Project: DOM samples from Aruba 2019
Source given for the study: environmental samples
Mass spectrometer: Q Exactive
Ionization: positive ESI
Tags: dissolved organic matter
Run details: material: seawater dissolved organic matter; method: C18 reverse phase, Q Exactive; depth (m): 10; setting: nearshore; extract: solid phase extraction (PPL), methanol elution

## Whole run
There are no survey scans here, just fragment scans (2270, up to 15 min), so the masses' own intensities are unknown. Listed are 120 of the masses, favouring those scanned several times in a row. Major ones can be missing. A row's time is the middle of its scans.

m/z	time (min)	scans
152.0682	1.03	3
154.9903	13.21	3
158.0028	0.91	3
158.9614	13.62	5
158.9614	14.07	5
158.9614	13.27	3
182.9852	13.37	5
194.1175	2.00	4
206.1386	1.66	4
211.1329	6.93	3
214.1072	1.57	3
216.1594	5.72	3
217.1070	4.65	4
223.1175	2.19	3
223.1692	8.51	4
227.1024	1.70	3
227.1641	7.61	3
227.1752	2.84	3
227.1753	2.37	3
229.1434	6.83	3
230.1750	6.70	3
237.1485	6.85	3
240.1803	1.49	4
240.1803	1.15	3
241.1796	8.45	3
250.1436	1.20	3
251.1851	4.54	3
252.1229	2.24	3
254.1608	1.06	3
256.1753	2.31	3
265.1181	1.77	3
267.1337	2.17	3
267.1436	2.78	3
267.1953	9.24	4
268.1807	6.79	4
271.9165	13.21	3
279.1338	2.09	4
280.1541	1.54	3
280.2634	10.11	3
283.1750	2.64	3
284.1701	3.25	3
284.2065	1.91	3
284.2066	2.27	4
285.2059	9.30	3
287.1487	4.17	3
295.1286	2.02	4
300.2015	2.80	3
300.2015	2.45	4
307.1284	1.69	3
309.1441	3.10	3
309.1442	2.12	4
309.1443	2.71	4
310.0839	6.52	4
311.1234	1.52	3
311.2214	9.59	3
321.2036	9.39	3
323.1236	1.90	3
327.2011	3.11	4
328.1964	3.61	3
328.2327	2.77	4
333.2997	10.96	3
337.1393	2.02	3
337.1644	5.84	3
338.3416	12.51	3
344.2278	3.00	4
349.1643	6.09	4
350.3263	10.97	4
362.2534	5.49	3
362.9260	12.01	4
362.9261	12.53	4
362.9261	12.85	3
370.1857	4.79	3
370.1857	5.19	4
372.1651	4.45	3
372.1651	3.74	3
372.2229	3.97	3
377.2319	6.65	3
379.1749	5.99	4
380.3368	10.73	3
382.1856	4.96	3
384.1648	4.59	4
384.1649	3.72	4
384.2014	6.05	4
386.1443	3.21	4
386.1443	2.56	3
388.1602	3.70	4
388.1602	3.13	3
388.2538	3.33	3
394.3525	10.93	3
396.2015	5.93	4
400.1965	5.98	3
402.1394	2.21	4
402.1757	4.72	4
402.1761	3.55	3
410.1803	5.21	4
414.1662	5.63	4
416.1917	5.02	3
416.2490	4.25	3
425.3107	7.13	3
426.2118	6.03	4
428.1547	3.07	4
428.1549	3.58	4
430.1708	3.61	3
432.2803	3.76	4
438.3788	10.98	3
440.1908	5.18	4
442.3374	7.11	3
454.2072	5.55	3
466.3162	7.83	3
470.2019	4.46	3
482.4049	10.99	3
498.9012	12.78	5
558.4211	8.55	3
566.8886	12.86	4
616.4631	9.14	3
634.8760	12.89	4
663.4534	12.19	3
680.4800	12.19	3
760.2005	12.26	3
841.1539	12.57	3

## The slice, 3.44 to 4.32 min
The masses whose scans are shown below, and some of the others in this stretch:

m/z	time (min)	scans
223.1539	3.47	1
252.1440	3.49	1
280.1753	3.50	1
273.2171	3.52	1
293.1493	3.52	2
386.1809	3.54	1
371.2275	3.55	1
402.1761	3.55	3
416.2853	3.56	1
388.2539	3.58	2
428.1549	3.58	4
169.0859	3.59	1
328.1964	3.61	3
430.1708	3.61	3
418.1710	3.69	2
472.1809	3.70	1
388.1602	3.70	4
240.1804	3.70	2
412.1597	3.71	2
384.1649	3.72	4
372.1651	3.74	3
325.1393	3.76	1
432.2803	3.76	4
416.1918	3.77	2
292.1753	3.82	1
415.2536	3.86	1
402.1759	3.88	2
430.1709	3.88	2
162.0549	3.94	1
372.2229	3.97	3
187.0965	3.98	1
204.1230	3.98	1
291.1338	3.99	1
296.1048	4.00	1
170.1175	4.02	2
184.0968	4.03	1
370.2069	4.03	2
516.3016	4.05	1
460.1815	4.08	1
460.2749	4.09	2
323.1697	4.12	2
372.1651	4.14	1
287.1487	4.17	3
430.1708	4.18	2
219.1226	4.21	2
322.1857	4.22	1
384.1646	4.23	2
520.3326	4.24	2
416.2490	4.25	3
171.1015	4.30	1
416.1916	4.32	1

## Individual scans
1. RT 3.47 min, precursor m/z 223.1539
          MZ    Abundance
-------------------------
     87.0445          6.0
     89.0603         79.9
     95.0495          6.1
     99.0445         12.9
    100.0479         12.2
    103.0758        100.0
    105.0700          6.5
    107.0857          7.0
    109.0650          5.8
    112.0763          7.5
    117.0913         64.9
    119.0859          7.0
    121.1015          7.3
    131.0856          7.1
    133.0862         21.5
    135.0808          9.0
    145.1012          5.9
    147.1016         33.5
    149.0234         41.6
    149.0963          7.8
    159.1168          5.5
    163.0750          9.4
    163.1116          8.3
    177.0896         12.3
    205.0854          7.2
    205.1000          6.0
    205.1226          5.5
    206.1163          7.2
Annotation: Ion C10H23O5+, likely [M+H]+ of C10H22O5; structure open. Class: Organooxygen compounds.
Candidates for C10H22O5 [M+H]+, with the chance of each: Tetraglyme, COCCOCCOCCOCCOC (0.06); 3,6,9,12-Tetraoxatetradecan-1-ol, CCOCCOCCOCCOCCO (0.04); none of these (0.90)
Peaks: 87.0445 = C4H7O2+; 89.0603 = C4H9O2+; 95.0495 = C6H7O+; 99.0445 = C5H7O2+; 103.0758 = C5H11O2+; 105.0700 = C8H9+; 107.0857 = C8H11+; 109.0650 = C7H9O+; 117.0913 = C6H13O2+; 119.0859 = C9H11+; 121.1015 = C9H13+; 133.0862 = C6H13O3+ (C4H10O2 lost); 135.0808 = C9H11O+; 147.1016 = C7H15O3+ (C3H8O2 lost)

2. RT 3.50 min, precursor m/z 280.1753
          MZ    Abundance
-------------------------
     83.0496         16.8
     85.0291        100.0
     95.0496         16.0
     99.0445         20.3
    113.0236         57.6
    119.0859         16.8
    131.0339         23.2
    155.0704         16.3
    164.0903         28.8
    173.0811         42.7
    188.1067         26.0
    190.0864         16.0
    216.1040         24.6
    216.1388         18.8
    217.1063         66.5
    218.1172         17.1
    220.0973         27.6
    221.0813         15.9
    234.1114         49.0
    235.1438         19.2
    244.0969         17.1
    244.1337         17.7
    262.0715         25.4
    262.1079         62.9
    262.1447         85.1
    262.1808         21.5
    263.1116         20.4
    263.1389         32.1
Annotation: Ion formula probably C12H26NO6+. This ion alone may not settle the call.

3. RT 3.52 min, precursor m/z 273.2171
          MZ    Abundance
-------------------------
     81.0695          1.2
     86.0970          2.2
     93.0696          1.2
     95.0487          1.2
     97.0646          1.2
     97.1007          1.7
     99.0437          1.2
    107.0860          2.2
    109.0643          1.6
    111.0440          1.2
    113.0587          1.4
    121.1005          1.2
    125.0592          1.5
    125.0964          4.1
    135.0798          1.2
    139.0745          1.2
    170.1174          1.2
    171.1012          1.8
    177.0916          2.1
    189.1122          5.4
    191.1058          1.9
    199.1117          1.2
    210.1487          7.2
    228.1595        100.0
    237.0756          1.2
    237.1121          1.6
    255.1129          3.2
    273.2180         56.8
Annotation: Ion C14H29N2O3+, likely [M+H]+ of C14H28N2O3; structure open. Class: Fatty Acyls.
Candidates for C14H28N2O3 [M+H]+, with the chance of each: 9-[3-(dimethylamino)propylamino]-9-oxononanoic acid, CN(C)CCCNC(=O)CCCCCCCC(=O)O (0.46); none of these (0.54)
Peaks: 125.0964 = C8H13O+; 210.1487 = C12H20NO2+; 228.1595 = C12H22NO3+ (C2H7N lost); 273.2180 = C14H29N2O3+ (precursor)

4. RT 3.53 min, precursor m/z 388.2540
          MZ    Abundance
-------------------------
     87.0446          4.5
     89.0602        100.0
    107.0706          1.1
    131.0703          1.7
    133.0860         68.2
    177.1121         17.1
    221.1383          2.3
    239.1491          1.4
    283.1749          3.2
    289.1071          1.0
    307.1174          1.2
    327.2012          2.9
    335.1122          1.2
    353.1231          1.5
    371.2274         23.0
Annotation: C16H34O9, seen as [M+NH4]+; assigned to Octaethylene glycol, OCCOCCOCCOCCOCCOCCOCCOCCO. Class: Organooxygen compounds.
Candidates for C16H34O9 [M+NH4]+, with the chance of each: Octaethylene glycol, OCCOCCOCCOCCOCCOCCOCCOCCO (0.91); none of these (0.09)
Peaks: 87.0446 = C4H7O2+; 89.0602 = C4H9O2+; 133.0860 = C6H13O3+; 177.1121 = C8H17O4+; 371.2274 = C16H35O9+ (NH3 lost)

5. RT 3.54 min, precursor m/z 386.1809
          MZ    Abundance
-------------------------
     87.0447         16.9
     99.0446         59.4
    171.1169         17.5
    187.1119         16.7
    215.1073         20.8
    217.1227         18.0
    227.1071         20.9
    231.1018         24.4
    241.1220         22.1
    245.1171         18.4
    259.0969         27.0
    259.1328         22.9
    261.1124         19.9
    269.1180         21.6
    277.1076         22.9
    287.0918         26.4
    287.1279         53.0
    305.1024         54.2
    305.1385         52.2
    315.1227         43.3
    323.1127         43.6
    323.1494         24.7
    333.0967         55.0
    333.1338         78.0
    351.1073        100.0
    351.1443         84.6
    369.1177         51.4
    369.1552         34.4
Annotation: Ion C18H28NO8+, likely [M+NH4]+ of C18H24O8; structure open.
Peaks: 87.0447 = C4H7O2+; 99.0446 = C5H7O2+; 171.1169 = C13H15+; 187.1119 = C13H15O+; 217.1227 = C14H17O2+; 227.1071 = C15H15O2+; 241.1220 = C16H17O2+; 245.1171 = C15H17O3+; 259.0969 = C15H15O4+; 259.1328 = C16H19O3+; 261.1124 = C15H17O4+; 269.1180 = C17H17O3+; 277.1076 = C15H17O5+; 287.0918 = C16H15O5+; 287.1279 = C17H19O4+; 305.1024 = C16H17O6+; 305.1385 = C17H21O5+; 315.1227 = C18H19O5+; 323.1127 = C16H19O7+; 323.1494 = C17H23O6+ (CH5NO2 lost); 333.1338 = C18H21O6+ (2 H2O + NH3 lost); 351.1443 = C18H23O7+ (H2O + NH3 lost); 369.1552 = C18H25O8+ (NH3 lost)

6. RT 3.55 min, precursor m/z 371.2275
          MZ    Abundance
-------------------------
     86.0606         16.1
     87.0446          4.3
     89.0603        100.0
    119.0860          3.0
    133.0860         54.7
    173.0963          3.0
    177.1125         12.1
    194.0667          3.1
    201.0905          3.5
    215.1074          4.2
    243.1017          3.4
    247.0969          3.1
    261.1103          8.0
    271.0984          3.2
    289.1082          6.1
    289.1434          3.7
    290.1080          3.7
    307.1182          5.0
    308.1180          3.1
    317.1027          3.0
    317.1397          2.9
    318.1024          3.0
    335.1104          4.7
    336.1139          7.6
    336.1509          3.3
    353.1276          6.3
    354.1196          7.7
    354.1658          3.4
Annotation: Appears at about the same time as scan 4, and the two masses fit one molecule, C16H34O9, as [M+NH4]+ there and [M+H]+ here. [M+H]+ of C16H34O9; best candidate, uncertain: Octaethylene glycol, OCCOCCOCCOCCOCCOCCOCCOCCO.
Candidates for C16H34O9 [M+H]+, with the chance of each: Octaethylene glycol, OCCOCCOCCOCCOCCOCCOCCOCCO (0.64); none of these (0.36)
Peaks: 87.0446 = C4H7O2+; 89.0603 = C4H9O2+; 133.0860 = C6H13O3+; 177.1125 = C8H17O4+

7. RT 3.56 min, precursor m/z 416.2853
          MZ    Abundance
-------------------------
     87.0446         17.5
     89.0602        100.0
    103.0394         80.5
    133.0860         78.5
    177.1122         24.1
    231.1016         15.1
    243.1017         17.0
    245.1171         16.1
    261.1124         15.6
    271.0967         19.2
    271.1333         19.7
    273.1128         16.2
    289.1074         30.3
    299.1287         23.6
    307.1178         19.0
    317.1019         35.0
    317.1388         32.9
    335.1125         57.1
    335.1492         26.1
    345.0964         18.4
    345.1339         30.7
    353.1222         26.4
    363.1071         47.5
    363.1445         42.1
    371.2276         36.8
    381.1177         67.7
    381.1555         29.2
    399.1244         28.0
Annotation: Ion C18H42NO9+, likely [M+NH4]+ of C18H38O9; structure open. Some main peaks are unassigned, so the spectrum may be mixed.

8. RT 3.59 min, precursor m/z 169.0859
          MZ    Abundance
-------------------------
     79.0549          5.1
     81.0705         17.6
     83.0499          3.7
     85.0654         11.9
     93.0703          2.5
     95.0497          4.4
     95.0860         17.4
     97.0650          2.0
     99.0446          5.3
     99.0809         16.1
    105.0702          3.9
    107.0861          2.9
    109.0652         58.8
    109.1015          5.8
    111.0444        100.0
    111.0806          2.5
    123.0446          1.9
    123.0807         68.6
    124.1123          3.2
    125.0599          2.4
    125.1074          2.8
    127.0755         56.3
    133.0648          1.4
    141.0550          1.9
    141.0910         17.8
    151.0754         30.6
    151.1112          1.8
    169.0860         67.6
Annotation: The ion is C9H13O3+.
Candidates for C9H12O3 [M+H]+, with the chance of each: 3-methyl-2-(3-oxobutyl)-2H-furan-5-one, CC(=O)CCC1OC(=O)C=C1C (0.16); Epoxyoxophorone, CC1(C)CC(=O)C2OC2(C)C1=O (0.04); 2-(3-oxobutyl)cyclopentane-1,3-dione, CC(=O)CCC1C(=O)CCC1=O (0.03); CC(=O)CCC1=C(C)COC1=O (in silico) (0.03); none of these (0.74)
Peaks: 79.0549 = C6H7+ (C3H6O3 lost); 81.0705 = C6H9+ (C3H4O3 lost); 85.0654 = C5H9O+ (C4H4O2 lost); 95.0497 = C6H7O+ (C3H6O2 lost); 95.0860 = C7H11+ (C2H2O3 lost); 99.0446 = C5H7O2+ (C4H6O lost); 99.0809 = C6H11O+ (C3H2O2 lost); 109.0652 = C7H9O+ (C2H4O2 lost); 111.0444 = C6H7O2+ (C3H6O lost); 123.0807 = C8H11O+ (CH2O2 lost); 127.0755 = C7H11O2+ (C2H2O lost); 141.0910 = C8H13O2+ (CO lost); 151.0754 = C9H11O2+ (H2O lost); 169.0860 = C9H13O3+ (precursor)

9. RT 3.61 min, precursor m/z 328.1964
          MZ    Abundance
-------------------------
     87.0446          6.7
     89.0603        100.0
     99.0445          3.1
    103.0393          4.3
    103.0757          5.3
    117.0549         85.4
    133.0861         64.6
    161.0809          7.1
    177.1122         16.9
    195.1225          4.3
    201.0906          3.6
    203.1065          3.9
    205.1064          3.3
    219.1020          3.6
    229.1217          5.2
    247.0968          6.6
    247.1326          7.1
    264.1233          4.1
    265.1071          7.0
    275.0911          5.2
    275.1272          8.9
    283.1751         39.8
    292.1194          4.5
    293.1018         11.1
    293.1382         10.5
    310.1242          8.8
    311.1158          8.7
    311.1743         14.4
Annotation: Tentatively COC(=O)COCCOCCOCCOCCOCCO or a related isomer (C13H26O8, [M+NH4]+).
Candidates for C13H26O8 [M+NH4]+, with the chance of each: COC(=O)COCCOCCOCCOCCOCCO (0.24); none of these (0.76)
Peaks: 87.0446 = C4H7O2+; 89.0603 = C4H9O2+; 103.0393 = C4H7O3+; 103.0757 = C5H11O2+; 117.0549 = C5H9O3+; 133.0861 = C6H13O3+; 161.0809 = C7H13O4+; 177.1122 = C8H17O4+; 195.1225 = C8H19O5+; 283.1751 = C12H27O7+ (CH3NO lost)

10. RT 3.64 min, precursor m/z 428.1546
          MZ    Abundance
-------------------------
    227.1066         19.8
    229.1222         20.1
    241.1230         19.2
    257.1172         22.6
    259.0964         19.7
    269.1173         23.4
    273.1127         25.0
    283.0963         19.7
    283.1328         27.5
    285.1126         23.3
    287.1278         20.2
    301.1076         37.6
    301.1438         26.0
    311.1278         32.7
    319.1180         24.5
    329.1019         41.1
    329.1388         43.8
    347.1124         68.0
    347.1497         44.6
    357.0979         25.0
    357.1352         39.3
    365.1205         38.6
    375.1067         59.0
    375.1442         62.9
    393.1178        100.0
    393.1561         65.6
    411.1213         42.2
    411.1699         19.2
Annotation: Ion C19H26NO10+, likely [M+NH4]+ of C19H22O10; structure open.
Peaks: 227.1066 = C15H15O2+; 229.1222 = C15H17O2+; 241.1230 = C16H17O2+; 257.1172 = C16H17O3+; 259.0964 = C15H15O4+; 269.1173 = C17H17O3+; 273.1127 = C16H17O4+; 283.0963 = C17H15O4+; 283.1328 = C18H19O3+; 285.1126 = C17H17O4+; 287.1278 = C17H19O4+; 301.1076 = C17H17O5+; 301.1438 = C18H21O4+; 319.1180 = C17H19O6+; 329.1019 = C18H17O6+; 347.1124 = C18H19O7+; 357.0979 = C19H17O7+; 393.1178 = C19H21O9+ (H2O + NH3 lost)

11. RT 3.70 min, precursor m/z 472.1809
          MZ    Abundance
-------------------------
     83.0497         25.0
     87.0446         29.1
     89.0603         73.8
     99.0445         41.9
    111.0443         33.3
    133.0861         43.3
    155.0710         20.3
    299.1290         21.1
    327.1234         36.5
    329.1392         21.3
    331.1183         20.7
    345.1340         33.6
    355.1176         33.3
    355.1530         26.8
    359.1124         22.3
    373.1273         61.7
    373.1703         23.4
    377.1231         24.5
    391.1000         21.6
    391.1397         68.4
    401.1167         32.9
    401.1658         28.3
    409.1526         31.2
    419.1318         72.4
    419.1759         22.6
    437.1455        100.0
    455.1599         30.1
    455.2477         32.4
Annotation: Ion C21H30NO11+, likely [M+NH4]+ of C21H26O11; structure open.
Peaks: 83.0497 = C5H7O+; 87.0446 = C4H7O2+; 89.0603 = C4H9O2+; 99.0445 = C5H7O2+; 111.0443 = C6H7O2+; 133.0861 = C6H13O3+; 155.0710 = C8H11O3+; 299.1290 = C18H19O4+; 327.1234 = C19H19O5+; 329.1392 = C19H21O5+; 331.1183 = C18H19O6+; 345.1340 = C19H21O6+; 355.1176 = C20H19O6+; 359.1124 = C19H19O7+; 377.1231 = C19H21O8+; 391.1397 = C20H23O8+; 437.1455 = C21H25O10+ (H2O + NH3 lost)

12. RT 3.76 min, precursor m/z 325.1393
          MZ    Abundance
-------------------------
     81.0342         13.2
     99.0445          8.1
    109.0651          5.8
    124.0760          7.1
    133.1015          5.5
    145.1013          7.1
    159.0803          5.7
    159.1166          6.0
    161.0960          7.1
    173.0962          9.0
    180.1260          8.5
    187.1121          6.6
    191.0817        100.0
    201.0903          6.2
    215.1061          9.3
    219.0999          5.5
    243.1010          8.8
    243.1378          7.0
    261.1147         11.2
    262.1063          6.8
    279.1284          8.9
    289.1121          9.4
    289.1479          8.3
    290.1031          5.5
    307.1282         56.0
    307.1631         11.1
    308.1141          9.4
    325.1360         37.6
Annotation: Likely Quinoxalinedione + 2Methyl +, Cc1cc2[nH]c(=O)c(=O)n(CC(O)C(O)C(O)CO)c2cc1C or a close isomer (C15H20N2O6, [M+H]+).
Candidates for C15H20N2O6 [M+H]+, with the chance of each: Quinoxalinedione + 2Methyl +, Cc1cc2[nH]c(=O)c(=O)n(CC(O)C(O)C(O)CO)c2cc1C (0.27); none of these (0.73)
Peaks: 81.0342 = C5H5O+; 99.0445 = C5H7O2+; 109.0651 = C7H9O+; 124.0760 = C7H10NO+; 133.1015 = C10H13+; 145.1013 = C11H13+; 159.0803 = C11H11O+; 159.1166 = C12H15+; 161.0960 = C11H13O+; 173.0962 = C12H13O+; 187.1121 = C13H15O+; 191.0817 = C10H11N2O2+; 215.1061 = C14H15O2+; 290.1031 = C15H16NO5+ (H2O + NH3 lost); 308.1141 = C15H18NO6+ (NH3 lost)

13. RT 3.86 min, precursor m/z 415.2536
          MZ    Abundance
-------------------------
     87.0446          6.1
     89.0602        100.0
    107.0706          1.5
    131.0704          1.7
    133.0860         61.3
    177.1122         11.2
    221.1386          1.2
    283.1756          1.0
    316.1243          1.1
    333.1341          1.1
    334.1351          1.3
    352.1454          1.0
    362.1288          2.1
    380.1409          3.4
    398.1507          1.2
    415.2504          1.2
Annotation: C18H38O10, [M+H]+: Nonaethylene glycol or an isomer (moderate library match). OCCOCCOCCOCCOCCOCCOCCOCCOCCO. (Organic oxygen compounds / Organooxygen compounds).
Peaks: 87.0446 = C4H7O2+; 89.0602 = C4H9O2+; 107.0706 = C4H11O3+; 131.0704 = C6H11O3+; 133.0860 = C6H13O3+; 177.1122 = C8H17O4+; 221.1386 = C10H21O5+; 283.1756 = C12H27O7+; 415.2504 = C18H39O10+ (precursor)

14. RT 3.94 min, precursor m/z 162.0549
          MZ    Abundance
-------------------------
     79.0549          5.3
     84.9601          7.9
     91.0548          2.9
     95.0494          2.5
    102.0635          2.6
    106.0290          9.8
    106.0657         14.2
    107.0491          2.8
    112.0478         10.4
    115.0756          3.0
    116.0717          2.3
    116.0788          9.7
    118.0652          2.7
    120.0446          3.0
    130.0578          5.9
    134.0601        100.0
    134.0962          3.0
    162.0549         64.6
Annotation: Ion C9H8NO2+, likely [M+H]+ of C9H7NO2; structure open.
Peaks: 79.0549 = C6H7+ (C3HNO2 lost); 106.0290 = C6H4NO+ (C3H4O lost); 106.0657 = C7H8N+ (C2O2 lost); 134.0601 = C8H8NO+ (CO lost); 162.0549 = C9H8NO2+ (precursor)

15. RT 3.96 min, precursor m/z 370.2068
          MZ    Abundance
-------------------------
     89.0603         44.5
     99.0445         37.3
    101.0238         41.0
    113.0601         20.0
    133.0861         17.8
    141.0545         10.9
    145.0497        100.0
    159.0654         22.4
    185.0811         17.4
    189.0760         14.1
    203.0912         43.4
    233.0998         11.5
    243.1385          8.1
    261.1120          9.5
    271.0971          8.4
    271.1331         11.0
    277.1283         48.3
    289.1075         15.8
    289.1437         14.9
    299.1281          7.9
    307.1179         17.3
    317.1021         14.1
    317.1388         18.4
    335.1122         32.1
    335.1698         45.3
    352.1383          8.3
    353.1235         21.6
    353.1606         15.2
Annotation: Ion C15H32NO9+, likely [M+NH4]+ of C15H28O9; structure open.
Peaks: 89.0603 = C4H9O2+; 99.0445 = C5H7O2+; 101.0238 = C4H5O3+; 113.0601 = C6H9O2+; 133.0861 = C6H13O3+; 141.0545 = C7H9O3+; 145.0497 = C6H9O4+; 159.0654 = C7H11O4+; 185.0811 = C9H13O4+; 189.0760 = C8H13O5+; 203.0912 = C9H15O5+; 277.1283 = C12H21O7+; 335.1698 = C15H27O8+ (H2O + NH3 lost)

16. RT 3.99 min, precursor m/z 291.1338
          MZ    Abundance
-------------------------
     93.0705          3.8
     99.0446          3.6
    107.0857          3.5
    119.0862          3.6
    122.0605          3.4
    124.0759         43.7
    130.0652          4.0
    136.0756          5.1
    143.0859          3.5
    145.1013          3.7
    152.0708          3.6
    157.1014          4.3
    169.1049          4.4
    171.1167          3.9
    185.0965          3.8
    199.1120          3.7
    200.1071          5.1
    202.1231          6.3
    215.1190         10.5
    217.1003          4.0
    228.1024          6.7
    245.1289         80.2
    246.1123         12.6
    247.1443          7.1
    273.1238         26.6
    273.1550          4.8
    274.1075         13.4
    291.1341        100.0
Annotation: The ion is C15H19N2O4+.
Peaks: 93.0705 = C7H9+; 99.0446 = C5H7O2+; 107.0857 = C8H11+; 119.0862 = C9H11+; 122.0605 = C7H8NO+; 124.0759 = C7H10NO+; 130.0652 = C9H8N+; 136.0756 = C8H10NO+; 143.0859 = C11H11+; 145.1013 = C11H13+; 152.0708 = C8H10NO2+; 157.1014 = C12H13+; 171.1167 = C13H15+; 185.0965 = C13H13O+; 199.1120 = C14H15O+ (CH4N2O3 lost); 200.1071 = C13H14NO+ (C2H5NO3 lost); 202.1231 = C13H16NO+ (C2H3NO3 lost); 215.1190 = C13H15N2O+ (C2H4O3 lost); 228.1024 = C14H14NO2+ (CH5NO2 lost); 245.1289 = C14H17N2O2+ (CH2O2 lost); 246.1123 = C14H16NO3+ (CH3NO lost); 247.1443 = C14H19N2O2+ (CO2 lost); 273.1238 = C15H17N2O3+ (H2O lost); 274.1075 = C15H16NO4+ (NH3 lost); 291.1341 = C15H19N2O4+ (precursor)

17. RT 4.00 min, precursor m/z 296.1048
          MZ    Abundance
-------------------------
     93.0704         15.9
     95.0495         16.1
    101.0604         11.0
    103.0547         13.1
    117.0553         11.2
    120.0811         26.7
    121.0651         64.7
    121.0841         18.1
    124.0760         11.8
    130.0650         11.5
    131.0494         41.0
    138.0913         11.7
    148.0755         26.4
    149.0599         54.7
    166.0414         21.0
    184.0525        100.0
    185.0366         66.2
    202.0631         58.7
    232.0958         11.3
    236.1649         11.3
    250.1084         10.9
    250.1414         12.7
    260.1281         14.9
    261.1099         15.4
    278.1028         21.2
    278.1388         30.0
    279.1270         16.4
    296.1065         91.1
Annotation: Ion formula probably C15H19ClNO3+.
Candidates for C15H20ClNO4 [M+H-H2O]+, with the chance of each: Marizomib, CC12OC(=O)C1(C(O)C1C=CCCC1)NC(=O)C2CCCl (0.10); none of these (0.90)
Peaks: 93.0704 = C7H9+; 95.0495 = C6H7O+; 101.0604 = C5H9O2+; 103.0547 = C8H7+; 117.0553 = C5H9O3+; 120.0811 = C8H10N+; 121.0651 = C8H9O+; 124.0760 = C7H10NO+; 130.0650 = C9H8N+; 131.0494 = C9H7O+; 138.0913 = C8H12NO+; 148.0755 = C9H10NO+; 149.0599 = C9H9O2+; 166.0414 = C9H9ClN+; 184.0525 = C9H11ClNO+; 185.0366 = C9H10ClO2+; 202.0631 = C9H13ClNO2+ (C6H6O lost); 260.1281 = C15H18NO3+ (HCl lost); 296.1065 = C15H19ClNO3+ (precursor)

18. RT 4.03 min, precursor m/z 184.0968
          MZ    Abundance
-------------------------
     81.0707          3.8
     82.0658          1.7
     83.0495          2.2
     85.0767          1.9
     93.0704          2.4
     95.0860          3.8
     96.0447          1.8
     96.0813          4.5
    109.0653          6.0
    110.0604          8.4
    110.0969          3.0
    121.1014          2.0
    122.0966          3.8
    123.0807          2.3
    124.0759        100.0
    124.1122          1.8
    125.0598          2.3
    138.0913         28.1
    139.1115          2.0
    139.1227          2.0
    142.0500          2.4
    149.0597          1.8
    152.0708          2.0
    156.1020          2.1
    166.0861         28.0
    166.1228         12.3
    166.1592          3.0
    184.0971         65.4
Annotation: The ion is C9H14NO3+.
Peaks: 96.0813 = C6H10N+ (C3H4O3 lost); 109.0653 = C7H9O+ (C2H5NO2 lost); 110.0604 = C6H8NO+ (C3H6O2 lost); 124.0759 = C7H10NO+ (C2H4O2 lost); 138.0913 = C8H12NO+ (CH2O2 lost); 166.0861 = C9H12NO2+ (H2O lost); 184.0971 = C9H14NO3+ (precursor)

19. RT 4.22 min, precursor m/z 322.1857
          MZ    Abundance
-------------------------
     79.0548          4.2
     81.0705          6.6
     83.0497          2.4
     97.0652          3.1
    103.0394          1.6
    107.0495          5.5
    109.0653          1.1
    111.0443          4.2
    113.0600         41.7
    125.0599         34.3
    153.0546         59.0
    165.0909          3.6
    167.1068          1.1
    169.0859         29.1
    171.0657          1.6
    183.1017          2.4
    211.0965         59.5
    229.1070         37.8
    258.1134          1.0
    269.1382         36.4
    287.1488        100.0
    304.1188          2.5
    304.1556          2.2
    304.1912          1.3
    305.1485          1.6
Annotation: Ion C14H28NO7+, likely [M+NH4]+ of C14H24O7; structure open.
Peaks: 79.0548 = C6H7+; 81.0705 = C6H9+; 107.0495 = C7H7O+; 111.0443 = C6H7O2+; 113.0600 = C6H9O2+; 125.0599 = C7H9O2+; 153.0546 = C8H9O3+; 169.0859 = C9H13O3+; 211.0965 = C11H15O4+; 229.1070 = C11H17O5+; 269.1382 = C14H21O5+ (2 H2O + NH3 lost); 287.1488 = C14H23O6+ (H2O + NH3 lost)

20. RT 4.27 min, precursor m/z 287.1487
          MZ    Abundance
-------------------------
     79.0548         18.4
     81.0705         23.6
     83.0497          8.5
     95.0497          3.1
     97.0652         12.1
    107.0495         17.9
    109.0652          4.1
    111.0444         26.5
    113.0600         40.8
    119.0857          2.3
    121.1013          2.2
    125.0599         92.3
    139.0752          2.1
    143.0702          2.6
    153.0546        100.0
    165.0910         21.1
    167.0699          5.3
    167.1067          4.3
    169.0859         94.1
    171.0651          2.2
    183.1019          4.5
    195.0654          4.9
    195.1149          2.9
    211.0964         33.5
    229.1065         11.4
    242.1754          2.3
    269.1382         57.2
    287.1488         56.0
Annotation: Comes out with scan 19, and together they fit one molecule, C14H24O7, as [M+NH4]+ there and [M+H-H2O]+ here. That would make the ion C14H23O6+.
Peaks: 79.0548 = C6H7+; 81.0705 = C6H9+; 83.0497 = C5H7O+; 97.0652 = C6H9O+; 107.0495 = C7H7O+; 109.0652 = C7H9O+; 111.0444 = C6H7O2+; 113.0600 = C6H9O2+; 125.0599 = C7H9O2+; 153.0546 = C8H9O3+; 165.0910 = C10H13O2+; 167.0699 = C9H11O3+; 167.1067 = C10H15O2+; 169.0859 = C9H13O3+; 183.1019 = C10H15O3+; 211.0964 = C11H15O4+ (C3H8O2 lost); 269.1382 = C14H21O5+ (H2O lost); 287.1488 = C14H23O6+ (precursor)

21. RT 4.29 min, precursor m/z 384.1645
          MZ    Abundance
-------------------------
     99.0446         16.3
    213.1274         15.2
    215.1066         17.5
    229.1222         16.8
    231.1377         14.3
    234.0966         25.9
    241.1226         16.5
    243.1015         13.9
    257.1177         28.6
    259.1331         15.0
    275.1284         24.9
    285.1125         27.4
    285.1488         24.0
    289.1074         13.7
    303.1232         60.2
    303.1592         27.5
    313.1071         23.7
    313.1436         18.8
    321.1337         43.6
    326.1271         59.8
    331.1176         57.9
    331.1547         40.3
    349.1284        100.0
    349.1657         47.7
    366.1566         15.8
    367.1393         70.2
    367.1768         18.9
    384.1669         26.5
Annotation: Ion C18H26NO8+, likely [M+NH4]+ of C18H22O8; structure open.
Peaks: 99.0446 = C5H7O2+; 213.1274 = C15H17O+; 215.1066 = C14H15O2+; 229.1222 = C15H17O2+; 231.1377 = C15H19O2+; 241.1226 = C16H17O2+; 243.1015 = C15H15O3+; 257.1177 = C16H17O3+; 259.1331 = C16H19O3+; 275.1284 = C16H19O4+; 285.1125 = C17H17O4+; 289.1074 = C16H17O5+; 303.1232 = C17H19O5+; 313.1071 = C18H17O5+; 321.1337 = C17H21O6+ (CH5NO2 lost); 331.1176 = C18H19O6+ (2 H2O + NH3 lost); 349.1284 = C18H21O7+ (H2O + NH3 lost); 367.1393 = C18H23O8+ (NH3 lost); 384.1669 = C18H26NO8+ (precursor)

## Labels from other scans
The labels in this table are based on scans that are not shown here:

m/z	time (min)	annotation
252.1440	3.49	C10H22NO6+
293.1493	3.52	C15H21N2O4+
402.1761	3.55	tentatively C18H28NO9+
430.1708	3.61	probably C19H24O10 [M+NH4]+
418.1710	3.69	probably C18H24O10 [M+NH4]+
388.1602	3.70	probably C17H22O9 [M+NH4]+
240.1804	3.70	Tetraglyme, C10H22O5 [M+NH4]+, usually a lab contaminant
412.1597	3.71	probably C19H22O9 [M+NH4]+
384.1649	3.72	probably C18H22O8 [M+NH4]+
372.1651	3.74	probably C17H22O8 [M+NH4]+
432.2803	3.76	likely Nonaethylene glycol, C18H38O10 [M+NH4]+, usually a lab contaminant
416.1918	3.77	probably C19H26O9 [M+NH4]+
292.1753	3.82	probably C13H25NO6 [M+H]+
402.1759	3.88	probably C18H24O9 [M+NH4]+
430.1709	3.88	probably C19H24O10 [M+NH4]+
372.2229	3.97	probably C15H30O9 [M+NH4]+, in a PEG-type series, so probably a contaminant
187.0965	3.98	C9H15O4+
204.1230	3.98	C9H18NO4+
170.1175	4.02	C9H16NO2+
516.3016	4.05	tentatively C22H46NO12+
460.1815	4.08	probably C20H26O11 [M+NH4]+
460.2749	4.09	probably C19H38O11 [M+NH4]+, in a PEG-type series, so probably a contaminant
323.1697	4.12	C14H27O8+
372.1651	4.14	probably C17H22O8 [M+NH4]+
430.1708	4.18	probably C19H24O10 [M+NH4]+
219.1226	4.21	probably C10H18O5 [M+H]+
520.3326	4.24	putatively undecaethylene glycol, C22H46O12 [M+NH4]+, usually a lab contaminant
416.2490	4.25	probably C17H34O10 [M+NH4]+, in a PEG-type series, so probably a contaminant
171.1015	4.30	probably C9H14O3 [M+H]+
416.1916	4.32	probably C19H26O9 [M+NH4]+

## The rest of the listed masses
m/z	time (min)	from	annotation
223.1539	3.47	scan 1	probably C10H22O5 [M+H]+
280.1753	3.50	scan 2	tentatively C12H26NO6+
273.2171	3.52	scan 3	probably C14H28N2O3 [M+H]+
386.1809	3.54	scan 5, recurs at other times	probably C18H24O8 [M+NH4]+ (perhaps background, or a peak's tail)
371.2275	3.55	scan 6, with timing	probably [M+H]+ of the molecule that gives 388.2539 (Octaethylene glycol), usually a lab contaminant
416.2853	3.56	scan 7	probably C18H38O9 [M+NH4]+ (the spectrum may be mixed), in a PEG-type series, so probably a contaminant
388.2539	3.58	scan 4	Octaethylene glycol, C16H34O9 [M+NH4]+, usually a lab contaminant
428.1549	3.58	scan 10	probably C19H22O10 [M+NH4]+
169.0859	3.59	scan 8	C9H13O3+
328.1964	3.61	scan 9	tentatively COC(=O)COCCOCCOCCOCCOCCO or an isomer, C13H26O8 [M+NH4]+, usually a lab contaminant
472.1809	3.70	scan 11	probably C21H26O11 [M+NH4]+
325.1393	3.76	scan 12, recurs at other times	likely Quinoxalinedione + 2Methyl + or an isomer, C15H20N2O6 [M+H]+ (perhaps background, or a peak's tail)
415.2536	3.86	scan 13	tentatively Nonaethylene glycol or an isomer, C18H38O10 [M+H]+, usually a lab contaminant
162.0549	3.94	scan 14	probably C9H7NO2 [M+H]+
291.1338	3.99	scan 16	C15H19N2O4+
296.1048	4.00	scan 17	tentatively C15H19ClNO3+
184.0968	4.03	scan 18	C9H14NO3+
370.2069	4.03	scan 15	probably C15H28O9 [M+NH4]+
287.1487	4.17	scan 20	C14H23O6+
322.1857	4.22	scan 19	probably C14H24O7 [M+NH4]+
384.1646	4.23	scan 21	probably C18H22O8 [M+NH4]+

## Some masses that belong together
- At 3.58 min, 2 masses probably come from one molecule, Octaethylene glycol (C16H34O9), usually a lab contaminant: 388.2539 [M+NH4]+ and 371.2275 [M+H]+.